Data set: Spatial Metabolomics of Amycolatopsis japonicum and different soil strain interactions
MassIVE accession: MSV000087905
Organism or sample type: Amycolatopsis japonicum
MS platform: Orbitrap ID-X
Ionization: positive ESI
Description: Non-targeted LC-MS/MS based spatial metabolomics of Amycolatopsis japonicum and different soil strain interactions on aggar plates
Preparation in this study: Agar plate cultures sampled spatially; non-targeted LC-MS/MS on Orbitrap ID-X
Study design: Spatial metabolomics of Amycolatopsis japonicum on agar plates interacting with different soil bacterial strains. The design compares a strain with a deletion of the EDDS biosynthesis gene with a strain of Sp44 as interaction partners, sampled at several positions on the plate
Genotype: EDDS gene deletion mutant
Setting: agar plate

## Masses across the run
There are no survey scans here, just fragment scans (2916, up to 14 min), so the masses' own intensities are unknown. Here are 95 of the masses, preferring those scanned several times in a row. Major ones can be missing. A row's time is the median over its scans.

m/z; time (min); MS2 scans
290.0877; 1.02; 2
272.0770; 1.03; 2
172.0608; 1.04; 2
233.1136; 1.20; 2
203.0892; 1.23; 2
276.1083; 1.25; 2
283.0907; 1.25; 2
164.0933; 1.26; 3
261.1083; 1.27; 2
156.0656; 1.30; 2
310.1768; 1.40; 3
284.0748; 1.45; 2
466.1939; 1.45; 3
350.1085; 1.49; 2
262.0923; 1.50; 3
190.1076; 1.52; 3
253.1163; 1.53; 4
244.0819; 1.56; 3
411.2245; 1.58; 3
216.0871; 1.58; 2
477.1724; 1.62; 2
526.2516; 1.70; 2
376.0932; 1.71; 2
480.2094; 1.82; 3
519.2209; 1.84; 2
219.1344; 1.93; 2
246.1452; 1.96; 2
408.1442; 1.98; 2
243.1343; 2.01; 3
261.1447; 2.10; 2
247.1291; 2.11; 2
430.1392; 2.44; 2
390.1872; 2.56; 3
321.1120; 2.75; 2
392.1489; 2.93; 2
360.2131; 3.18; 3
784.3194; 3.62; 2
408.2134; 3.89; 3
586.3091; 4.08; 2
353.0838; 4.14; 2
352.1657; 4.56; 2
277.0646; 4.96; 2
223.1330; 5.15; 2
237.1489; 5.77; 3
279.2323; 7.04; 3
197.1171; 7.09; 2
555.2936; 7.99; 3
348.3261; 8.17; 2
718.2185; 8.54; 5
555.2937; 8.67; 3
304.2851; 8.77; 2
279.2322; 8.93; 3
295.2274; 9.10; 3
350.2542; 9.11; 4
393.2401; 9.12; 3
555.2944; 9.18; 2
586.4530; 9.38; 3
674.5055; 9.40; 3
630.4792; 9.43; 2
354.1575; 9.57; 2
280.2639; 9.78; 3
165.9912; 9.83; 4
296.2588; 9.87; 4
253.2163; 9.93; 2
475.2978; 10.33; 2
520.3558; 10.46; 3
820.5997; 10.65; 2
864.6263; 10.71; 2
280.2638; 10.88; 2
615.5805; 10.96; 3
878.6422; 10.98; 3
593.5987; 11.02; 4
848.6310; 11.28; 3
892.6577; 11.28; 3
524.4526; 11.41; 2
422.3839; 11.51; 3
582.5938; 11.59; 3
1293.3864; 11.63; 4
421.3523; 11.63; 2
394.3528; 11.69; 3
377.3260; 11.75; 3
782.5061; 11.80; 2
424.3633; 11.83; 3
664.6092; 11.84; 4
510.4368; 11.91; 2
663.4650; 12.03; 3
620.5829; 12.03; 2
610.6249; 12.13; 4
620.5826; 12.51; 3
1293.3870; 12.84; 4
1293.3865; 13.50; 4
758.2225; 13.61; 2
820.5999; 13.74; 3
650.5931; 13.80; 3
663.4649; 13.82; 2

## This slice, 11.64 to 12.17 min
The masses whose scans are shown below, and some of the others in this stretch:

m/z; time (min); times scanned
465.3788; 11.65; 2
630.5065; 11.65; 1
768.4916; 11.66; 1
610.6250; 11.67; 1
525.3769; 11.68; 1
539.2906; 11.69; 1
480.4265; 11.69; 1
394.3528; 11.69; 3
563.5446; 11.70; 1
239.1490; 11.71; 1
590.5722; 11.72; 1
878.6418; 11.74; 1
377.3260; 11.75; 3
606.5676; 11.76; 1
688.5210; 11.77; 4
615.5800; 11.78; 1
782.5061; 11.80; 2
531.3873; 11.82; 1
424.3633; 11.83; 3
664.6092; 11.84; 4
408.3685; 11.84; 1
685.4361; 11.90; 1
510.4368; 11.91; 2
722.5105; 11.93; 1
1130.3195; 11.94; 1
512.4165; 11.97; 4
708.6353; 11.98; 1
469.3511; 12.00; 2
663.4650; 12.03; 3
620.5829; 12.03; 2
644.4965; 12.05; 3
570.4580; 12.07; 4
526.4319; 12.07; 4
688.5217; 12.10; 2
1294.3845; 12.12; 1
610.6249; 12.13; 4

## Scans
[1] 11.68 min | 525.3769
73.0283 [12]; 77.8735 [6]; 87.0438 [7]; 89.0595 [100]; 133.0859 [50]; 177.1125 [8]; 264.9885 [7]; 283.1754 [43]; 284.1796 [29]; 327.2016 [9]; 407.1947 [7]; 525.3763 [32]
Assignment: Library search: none. No confident formula. By mass alone: 133.0859 C6H13O3+, 89.0595 C4H9O2+, 87.0438 C4H7O2+, 73.0283 C3H5O2+. Often a marker: 133.0859 (polyethylene glycol unit), 89.0595 (polyethylene glycol unit); isomers are possible.

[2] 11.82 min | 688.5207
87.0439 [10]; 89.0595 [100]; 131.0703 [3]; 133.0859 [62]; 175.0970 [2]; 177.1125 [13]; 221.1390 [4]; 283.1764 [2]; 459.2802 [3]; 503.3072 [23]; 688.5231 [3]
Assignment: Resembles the [M+NH4]+ spectrum of Polidocanol (CCCCCCCCCCCCOCCOCCOCCOCCOCCOCCOCCOCCOCCO, m/z 600.4681); the precursor differs by +C4H8O2. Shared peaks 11, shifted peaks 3. Likely C34H70O12, observed as [M+NH4]+. The formula is firmer than the structure.
Assigned peaks:
m/z 688.5231 C34H74NO12+ (precursor)
m/z 503.3072 C22H47O12+
m/z 459.2802 C20H43O11+
m/z 221.1390 C10H21O5+
m/z 177.1125 C8H17O4+
m/z 175.0970 C8H15O4+
m/z 133.0859 C6H13O3+
m/z 131.0703 C6H11O3+
m/z 89.0595 C4H9O2+
m/z 87.0439 C4H7O2+

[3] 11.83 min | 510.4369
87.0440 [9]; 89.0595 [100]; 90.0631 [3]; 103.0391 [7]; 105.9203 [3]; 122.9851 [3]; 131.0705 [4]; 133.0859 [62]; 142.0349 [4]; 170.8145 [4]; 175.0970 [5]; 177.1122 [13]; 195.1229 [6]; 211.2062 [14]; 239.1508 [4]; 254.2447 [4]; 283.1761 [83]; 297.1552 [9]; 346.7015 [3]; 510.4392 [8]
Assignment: C27H60NO7+; most likely C27H56O7 as [M+NH4]+. No structure assigned. Estimated probability 0.95.
Assigned peaks:
m/z 510.4392 C27H60NO7+ (precursor)
m/z 211.2062 C14H27O+
m/z 195.1229 C8H19O5+
m/z 175.0970 C8H15O4+
m/z 131.0705 C6H11O3+
m/z 103.0391 C4H7O3+
m/z 87.0440 C4H7O2+
Possible structures for C27H56O7 [M+NH4]+ (probability):
CCCCCCCCCCCCCCCOCCOCCOCCOCCOCCOCCO: 36%
CCCCCCCCCCCCCC(C)OCCOCCOCCOCCOCCOCCO (in silico): 7%
not listed: 57%

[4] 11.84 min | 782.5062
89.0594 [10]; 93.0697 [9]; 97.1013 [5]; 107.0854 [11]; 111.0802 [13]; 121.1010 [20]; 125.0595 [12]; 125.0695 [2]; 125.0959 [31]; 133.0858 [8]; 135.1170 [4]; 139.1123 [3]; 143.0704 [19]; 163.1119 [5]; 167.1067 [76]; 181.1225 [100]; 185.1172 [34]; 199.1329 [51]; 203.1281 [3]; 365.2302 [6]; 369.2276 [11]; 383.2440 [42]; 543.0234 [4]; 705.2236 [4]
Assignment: Level 2: Dinactin | C42H68O12 | [M+NH4]+ | CCC1CC2CCC(O2)C(C)C(=O)OC(C)CC2CCC(O2)C(C)C(=O)OC(CC)CC2CCC(O2)C(C)C(=O)OC(C)CC2CCC(O2)C(C)C(=O)O1. Belongs to Phenylpropanoids and polyketides / Macrolides and analogues.
Assigned peaks:
m/z 383.2440 C21H35O6+
m/z 369.2276 C20H33O6+
m/z 203.1281 C10H19O4+
m/z 199.1329 C11H19O3+
m/z 185.1172 C10H17O3+
m/z 181.1225 C11H17O2+
m/z 167.1067 C10H15O2+
m/z 163.1119 C11H15O+
m/z 143.0704 C7H11O3+
m/z 125.0959 C8H13O+
m/z 121.1010 C9H13+
m/z 111.0802 C7H11O+
m/z 93.0697 C7H9+

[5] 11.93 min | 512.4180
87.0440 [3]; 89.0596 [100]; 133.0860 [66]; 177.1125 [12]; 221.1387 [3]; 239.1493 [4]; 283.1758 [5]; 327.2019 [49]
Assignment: C26H58NO8+; most likely C26H54O8 as [M+NH4]+. No structure assigned. Estimated probability 0.96. Class: Organooxygen compounds.
Assigned peaks:
m/z 327.2019 C14H31O8+
m/z 283.1758 C12H27O7+
m/z 239.1493 C10H23O6+
m/z 177.1125 C8H17O4+
m/z 133.0860 C6H13O3+
m/z 89.0596 C4H9O2+

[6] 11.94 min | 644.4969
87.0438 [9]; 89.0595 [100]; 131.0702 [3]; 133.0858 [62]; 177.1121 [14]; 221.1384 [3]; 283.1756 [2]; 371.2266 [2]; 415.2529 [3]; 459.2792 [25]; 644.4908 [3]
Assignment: Level 3: related to the [M+NH4]+ ion of Polidocanol, CCCCCCCCCCCCOCCOCCOCCOCCOCCOCCOCCOCCOCCO, with +C2H4O (+44.0262 Da). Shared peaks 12, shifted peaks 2. Ion C32H70NO11+, neutral C32H66O11. Treat the relationship as a lead only.
Assigned peaks:
m/z 644.4908 C32H70NO11+ (precursor)
m/z 459.2792 C20H43O11+
m/z 415.2529 C18H39O10+
m/z 371.2266 C16H35O9+
m/z 283.1756 C12H27O7+
m/z 221.1384 C10H21O5+
m/z 177.1121 C8H17O4+
m/z 133.0858 C6H13O3+
m/z 131.0702 C6H11O3+
m/z 89.0595 C4H9O2+
m/z 87.0438 C4H7O2+

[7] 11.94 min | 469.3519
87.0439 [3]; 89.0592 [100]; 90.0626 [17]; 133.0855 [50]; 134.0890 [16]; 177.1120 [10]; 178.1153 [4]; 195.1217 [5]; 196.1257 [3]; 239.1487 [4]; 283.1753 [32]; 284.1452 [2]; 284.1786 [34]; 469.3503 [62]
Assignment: Tentative composition C25H50NaO6+. Estimated probability 0.53.
Assigned peaks:
m/z 469.3503 C25H50NaO6+ (precursor)
m/z 239.1487 C10H23O6+
m/z 195.1217 C8H19O5+

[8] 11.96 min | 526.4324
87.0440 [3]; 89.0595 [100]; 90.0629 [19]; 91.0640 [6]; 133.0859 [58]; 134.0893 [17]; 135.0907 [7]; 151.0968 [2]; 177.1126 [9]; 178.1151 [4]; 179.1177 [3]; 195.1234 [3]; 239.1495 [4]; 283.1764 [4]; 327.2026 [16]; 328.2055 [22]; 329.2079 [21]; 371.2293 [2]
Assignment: C27H60NO8+; most likely C27H56O8 as [M+NH4]+. No structure assigned. Estimated probability 0.91. Class: Organooxygen compounds.
Assigned peaks:
m/z 239.1495 C10H23O6+
Possible structures for C27H56O8 [M+NH4]+ (probability):
CCCCCCCCCCCCCOCCOCCOCCOCCOCCOCCOCCO: 18%
CCCCCCCCCCCC(C)OCCOCCOCCOCCOCCOCCOCCO (in silico): 6%
not listed: 76%

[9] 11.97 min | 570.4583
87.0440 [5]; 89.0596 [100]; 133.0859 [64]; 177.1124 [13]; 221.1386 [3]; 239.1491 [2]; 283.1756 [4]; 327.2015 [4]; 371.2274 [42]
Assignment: C29H64NO9+; most likely C29H60O9 as [M+NH4]+. No structure assigned. Estimated probability 0.96. Class: Organooxygen compounds.
Assigned peaks:
m/z 371.2274 C16H35O9+
m/z 283.1756 C12H27O7+
m/z 177.1124 C8H17O4+
m/z 133.0859 C6H13O3+
m/z 89.0596 C4H9O2+
m/z 87.0440 C4H7O2+
Possible structures for C29H60O9 [M+NH4]+ (probability):
CCCCCCCCCCCC(C)OCCOCCOCCOCCOCCOCCOCCOCCO: 26%
CCCCCCCCCCCCCOCCOCCOCCOCCOCCOCCOCCOCCO: 14%
CCCCCCCCCCC(CC)OCCOCCOCCOCCOCCOCCOCCOCCO (in silico): 4%
CCCCCCC(CCCCCC)OCCOCCOCCOCCOCCOCCOCCOCCO (in silico): 3%
not listed: 53%

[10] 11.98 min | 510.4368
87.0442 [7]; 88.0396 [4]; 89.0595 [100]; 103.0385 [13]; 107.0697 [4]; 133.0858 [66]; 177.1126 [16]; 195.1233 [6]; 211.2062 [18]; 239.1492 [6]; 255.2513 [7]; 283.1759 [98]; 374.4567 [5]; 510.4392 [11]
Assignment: C27H60NO7+; most likely C27H56O7 as [M+NH4]+. No structure assigned. Estimated probability 0.96.
Assigned peaks:
m/z 510.4392 C27H60NO7+ (precursor)
m/z 283.1759 C12H27O7+
m/z 239.1492 C10H23O6+
m/z 211.2062 C14H27O+
m/z 195.1233 C8H19O5+
m/z 107.0697 C4H11O3+
m/z 103.0385 C4H7O3+
m/z 87.0442 C4H7O2+
Possible structures for C27H56O7 [M+NH4]+ (probability):
CCCCCCCCCCCCCCCOCCOCCOCCOCCOCCOCCO: 36%
CCCCCCCCCCCCCC(C)OCCOCCOCCOCCOCCOCCO (in silico): 7%
not listed: 57%

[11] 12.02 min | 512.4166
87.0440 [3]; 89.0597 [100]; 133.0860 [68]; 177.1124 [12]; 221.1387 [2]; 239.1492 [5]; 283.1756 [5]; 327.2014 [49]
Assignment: C26H58NO8+; most likely C26H54O8 as [M+NH4]+. No structure assigned. Estimated probability 0.96. Class: Organooxygen compounds.
Assigned peaks:
m/z 327.2014 C14H31O8+
m/z 283.1756 C12H27O7+
m/z 239.1492 C10H23O6+
m/z 177.1124 C8H17O4+
m/z 133.0860 C6H13O3+
m/z 89.0597 C4H9O2+

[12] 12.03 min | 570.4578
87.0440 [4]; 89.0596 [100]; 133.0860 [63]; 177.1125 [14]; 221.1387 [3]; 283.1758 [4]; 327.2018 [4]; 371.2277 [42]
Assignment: C29H64NO9+; most likely C29H60O9 as [M+NH4]+. No structure assigned. Estimated probability 0.96. Class: Organooxygen compounds.
Assigned peaks:
m/z 371.2277 C16H35O9+
m/z 327.2018 C14H31O8+
m/z 283.1758 C12H27O7+
m/z 177.1125 C8H17O4+
m/z 133.0860 C6H13O3+
m/z 89.0596 C4H9O2+
m/z 87.0440 C4H7O2+
Possible structures for C29H60O9 [M+NH4]+ (probability):
CCCCCCCCCCCC(C)OCCOCCOCCOCCOCCOCCOCCOCCO: 26%
CCCCCCCCCCCCCOCCOCCOCCOCCOCCOCCOCCOCCO: 14%
CCCCCCCCCCC(CC)OCCOCCOCCOCCOCCOCCOCCOCCO (in silico): 4%
CCCCCCC(CCCCCC)OCCOCCOCCOCCOCCOCCOCCOCCO (in silico): 3%
not listed: 53%

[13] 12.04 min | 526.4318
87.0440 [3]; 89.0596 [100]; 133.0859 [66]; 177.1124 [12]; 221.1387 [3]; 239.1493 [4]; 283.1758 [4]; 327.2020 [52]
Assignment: C27H60NO8+; most likely C27H56O8 as [M+NH4]+. No structure assigned. Estimated probability 0.99. Class: Organooxygen compounds.
Assigned peaks:
m/z 327.2020 C14H31O8+
m/z 283.1758 C12H27O7+
m/z 239.1493 C10H23O6+
Possible structures for C27H56O8 [M+NH4]+ (probability):
CCCCCCCCCCCCCOCCOCCOCCOCCOCCOCCOCCO: 19%
CCCCCCCCCCCC(C)OCCOCCOCCOCCOCCOCCOCCO (in silico): 10%
not listed: 71%

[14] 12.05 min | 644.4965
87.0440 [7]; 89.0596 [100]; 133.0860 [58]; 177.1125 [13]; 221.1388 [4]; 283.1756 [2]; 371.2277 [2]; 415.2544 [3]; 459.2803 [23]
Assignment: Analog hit: Polidocanol | CCCCCCCCCCCCOCCOCCOCCOCCOCCOCCOCCOCCOCCO | [M+NH4]+ | delta +44.0262 | +C2H4O. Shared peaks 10, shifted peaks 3. That gives C32H66O11 ([M+NH4]+). The scaffold is a hypothesis.
Assigned peaks:
m/z 459.2803 C20H43O11+
m/z 415.2544 C18H39O10+
m/z 371.2277 C16H35O9+
m/z 283.1756 C12H27O7+
m/z 221.1388 C10H21O5+
m/z 177.1125 C8H17O4+
m/z 133.0860 C6H13O3+
m/z 89.0596 C4H9O2+
m/z 87.0440 C4H7O2+

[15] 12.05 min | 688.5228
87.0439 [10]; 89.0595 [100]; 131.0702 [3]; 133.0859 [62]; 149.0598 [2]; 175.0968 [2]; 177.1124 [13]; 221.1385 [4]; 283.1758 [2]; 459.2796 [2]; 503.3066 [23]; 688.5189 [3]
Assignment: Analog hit: Polidocanol | CCCCCCCCCCCCOCCOCCOCCOCCOCCOCCOCCOCCOCCO | [M+NH4]+ | delta +88.0524 | +C4H8O2. (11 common, 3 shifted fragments) That gives C34H70O12 ([M+NH4]+). Treat the relationship as a lead only.
Assigned peaks:
m/z 688.5189 C34H74NO12+ (precursor)
m/z 503.3066 C22H47O12+
m/z 283.1758 C12H27O7+
m/z 221.1385 C10H21O5+
m/z 177.1124 C8H17O4+
m/z 175.0968 C8H15O4+
m/z 133.0859 C6H13O3+
m/z 131.0702 C6H11O3+
m/z 89.0595 C4H9O2+
m/z 87.0439 C4H7O2+

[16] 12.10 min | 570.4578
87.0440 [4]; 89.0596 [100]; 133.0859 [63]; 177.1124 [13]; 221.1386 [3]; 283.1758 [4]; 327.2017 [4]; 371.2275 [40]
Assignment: C29H64NO9+; most likely C29H60O9 as [M+NH4]+. No structure assigned. Estimated probability 0.96. Class: Organooxygen compounds.
Assigned peaks:
m/z 371.2275 C16H35O9+
m/z 177.1124 C8H17O4+
m/z 133.0859 C6H13O3+
m/z 89.0596 C4H9O2+
m/z 87.0440 C4H7O2+
Possible structures for C29H60O9 [M+NH4]+ (probability):
CCCCCCCCCCCC(C)OCCOCCOCCOCCOCCOCCOCCOCCO: 26%
CCCCCCCCCCCCCOCCOCCOCCOCCOCCOCCOCCOCCO: 14%
CCCCCCCCCCC(CC)OCCOCCOCCOCCOCCOCCOCCOCCO (in silico): 4%
CCCCCCC(CCCCCC)OCCOCCOCCOCCOCCOCCOCCOCCO (in silico): 3%
not listed: 53%

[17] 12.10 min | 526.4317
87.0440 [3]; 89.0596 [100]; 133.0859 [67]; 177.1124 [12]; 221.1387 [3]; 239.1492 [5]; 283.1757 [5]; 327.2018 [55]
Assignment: C27H60NO8+; most likely C27H56O8 as [M+NH4]+. No structure assigned. Estimated probability 0.99. Class: Organooxygen compounds.
Assigned peaks:
m/z 327.2018 C14H31O8+
m/z 283.1757 C12H27O7+
m/z 239.1492 C10H23O6+
Possible structures for C27H56O8 [M+NH4]+ (probability):
CCCCCCCCCCCCCOCCOCCOCCOCCOCCOCCOCCO: 19%
CCCCCCCCCCCC(C)OCCOCCOCCOCCOCCOCCOCCO (in silico): 10%
not listed: 71%

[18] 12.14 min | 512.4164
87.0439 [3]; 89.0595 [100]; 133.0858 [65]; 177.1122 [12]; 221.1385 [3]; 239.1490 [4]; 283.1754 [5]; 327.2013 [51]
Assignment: C26H58NO8+; most likely C26H54O8 as [M+NH4]+. No structure assigned. Estimated probability 0.96. Class: Organooxygen compounds.
Assigned peaks:
m/z 327.2013 C14H31O8+
m/z 283.1754 C12H27O7+
m/z 239.1490 C10H23O6+
m/z 177.1122 C8H17O4+
m/z 133.0858 C6H13O3+
m/z 89.0595 C4H9O2+

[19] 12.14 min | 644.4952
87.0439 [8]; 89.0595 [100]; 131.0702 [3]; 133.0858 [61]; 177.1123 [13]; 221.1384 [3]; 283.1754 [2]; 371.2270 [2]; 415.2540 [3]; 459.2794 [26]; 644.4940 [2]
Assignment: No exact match. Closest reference: Polidocanol, CCCCCCCCCCCCOCCOCCOCCOCCOCCOCCOCCOCCOCCO ([M+NH4]+ 600.4681), shifted by +44.0262 (+C2H4O). (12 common, 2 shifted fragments) So [M+NH4]+ of C32H66O11. Treat the relationship as a lead only.
Assigned peaks:
m/z 644.4940 C32H70NO11+ (precursor)
m/z 459.2794 C20H43O11+
m/z 415.2540 C18H39O10+
m/z 371.2270 C16H35O9+
m/z 283.1754 C12H27O7+
m/z 221.1384 C10H21O5+
m/z 177.1123 C8H17O4+
m/z 133.0858 C6H13O3+
m/z 131.0702 C6H11O3+
m/z 89.0595 C4H9O2+
m/z 87.0439 C4H7O2+

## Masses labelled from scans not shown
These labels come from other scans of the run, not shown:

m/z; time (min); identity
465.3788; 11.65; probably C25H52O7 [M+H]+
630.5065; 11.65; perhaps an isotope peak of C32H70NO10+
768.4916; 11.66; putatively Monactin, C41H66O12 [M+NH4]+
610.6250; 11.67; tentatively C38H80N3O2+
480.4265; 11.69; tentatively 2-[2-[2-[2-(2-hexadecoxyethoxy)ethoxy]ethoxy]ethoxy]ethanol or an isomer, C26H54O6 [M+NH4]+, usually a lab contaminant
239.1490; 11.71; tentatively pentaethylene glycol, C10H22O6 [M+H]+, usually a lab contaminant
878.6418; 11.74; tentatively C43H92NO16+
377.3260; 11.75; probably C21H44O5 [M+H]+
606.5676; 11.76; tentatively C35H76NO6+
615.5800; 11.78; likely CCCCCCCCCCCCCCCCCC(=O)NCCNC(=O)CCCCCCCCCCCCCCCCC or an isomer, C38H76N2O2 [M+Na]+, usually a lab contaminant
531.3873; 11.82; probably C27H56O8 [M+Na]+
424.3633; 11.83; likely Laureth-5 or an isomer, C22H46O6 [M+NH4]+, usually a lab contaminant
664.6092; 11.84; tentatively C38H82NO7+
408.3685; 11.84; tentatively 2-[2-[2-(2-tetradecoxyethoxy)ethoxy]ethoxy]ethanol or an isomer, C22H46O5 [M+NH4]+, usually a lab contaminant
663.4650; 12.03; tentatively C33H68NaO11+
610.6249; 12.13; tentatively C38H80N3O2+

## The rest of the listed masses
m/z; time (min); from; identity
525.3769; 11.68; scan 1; no label
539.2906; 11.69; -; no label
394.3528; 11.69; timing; probably [M+NH4]+ of the molecule that gives 377.3260 (C21H44O5)
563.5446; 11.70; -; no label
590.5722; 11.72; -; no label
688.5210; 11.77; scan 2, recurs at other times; probably C34H70O12 [M+NH4]+ (perhaps background, or a peak's tail)
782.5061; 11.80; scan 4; putatively Dinactin, C42H68O12 [M+NH4]+
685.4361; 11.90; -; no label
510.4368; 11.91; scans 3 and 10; probably C27H56O7 [M+NH4]+, in a PEG-type series, so probably a contaminant
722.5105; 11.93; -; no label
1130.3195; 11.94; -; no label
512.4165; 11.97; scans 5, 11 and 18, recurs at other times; probably C26H54O8 [M+NH4]+ (perhaps background, or a peak's tail)
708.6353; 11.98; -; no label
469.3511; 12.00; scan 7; tentatively C25H50NaO6+
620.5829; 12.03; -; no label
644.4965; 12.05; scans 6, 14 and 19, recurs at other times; probably C32H66O11 [M+NH4]+ (perhaps background, or a peak's tail)
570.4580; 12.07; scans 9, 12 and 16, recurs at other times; probably C29H60O9 [M+NH4]+ (perhaps background, or a peak's tail)
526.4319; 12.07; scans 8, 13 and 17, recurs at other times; probably C27H56O8 [M+NH4]+ (perhaps background, or a peak's tail)
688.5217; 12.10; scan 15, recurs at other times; probably C34H70O12 [M+NH4]+ (perhaps background, or a peak's tail)
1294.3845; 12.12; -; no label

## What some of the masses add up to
- At 11.75 min, 2 masses probably come from one molecule, C21H44O5: 377.3260 [M+H]+ and 394.3528 [M+NH4]+.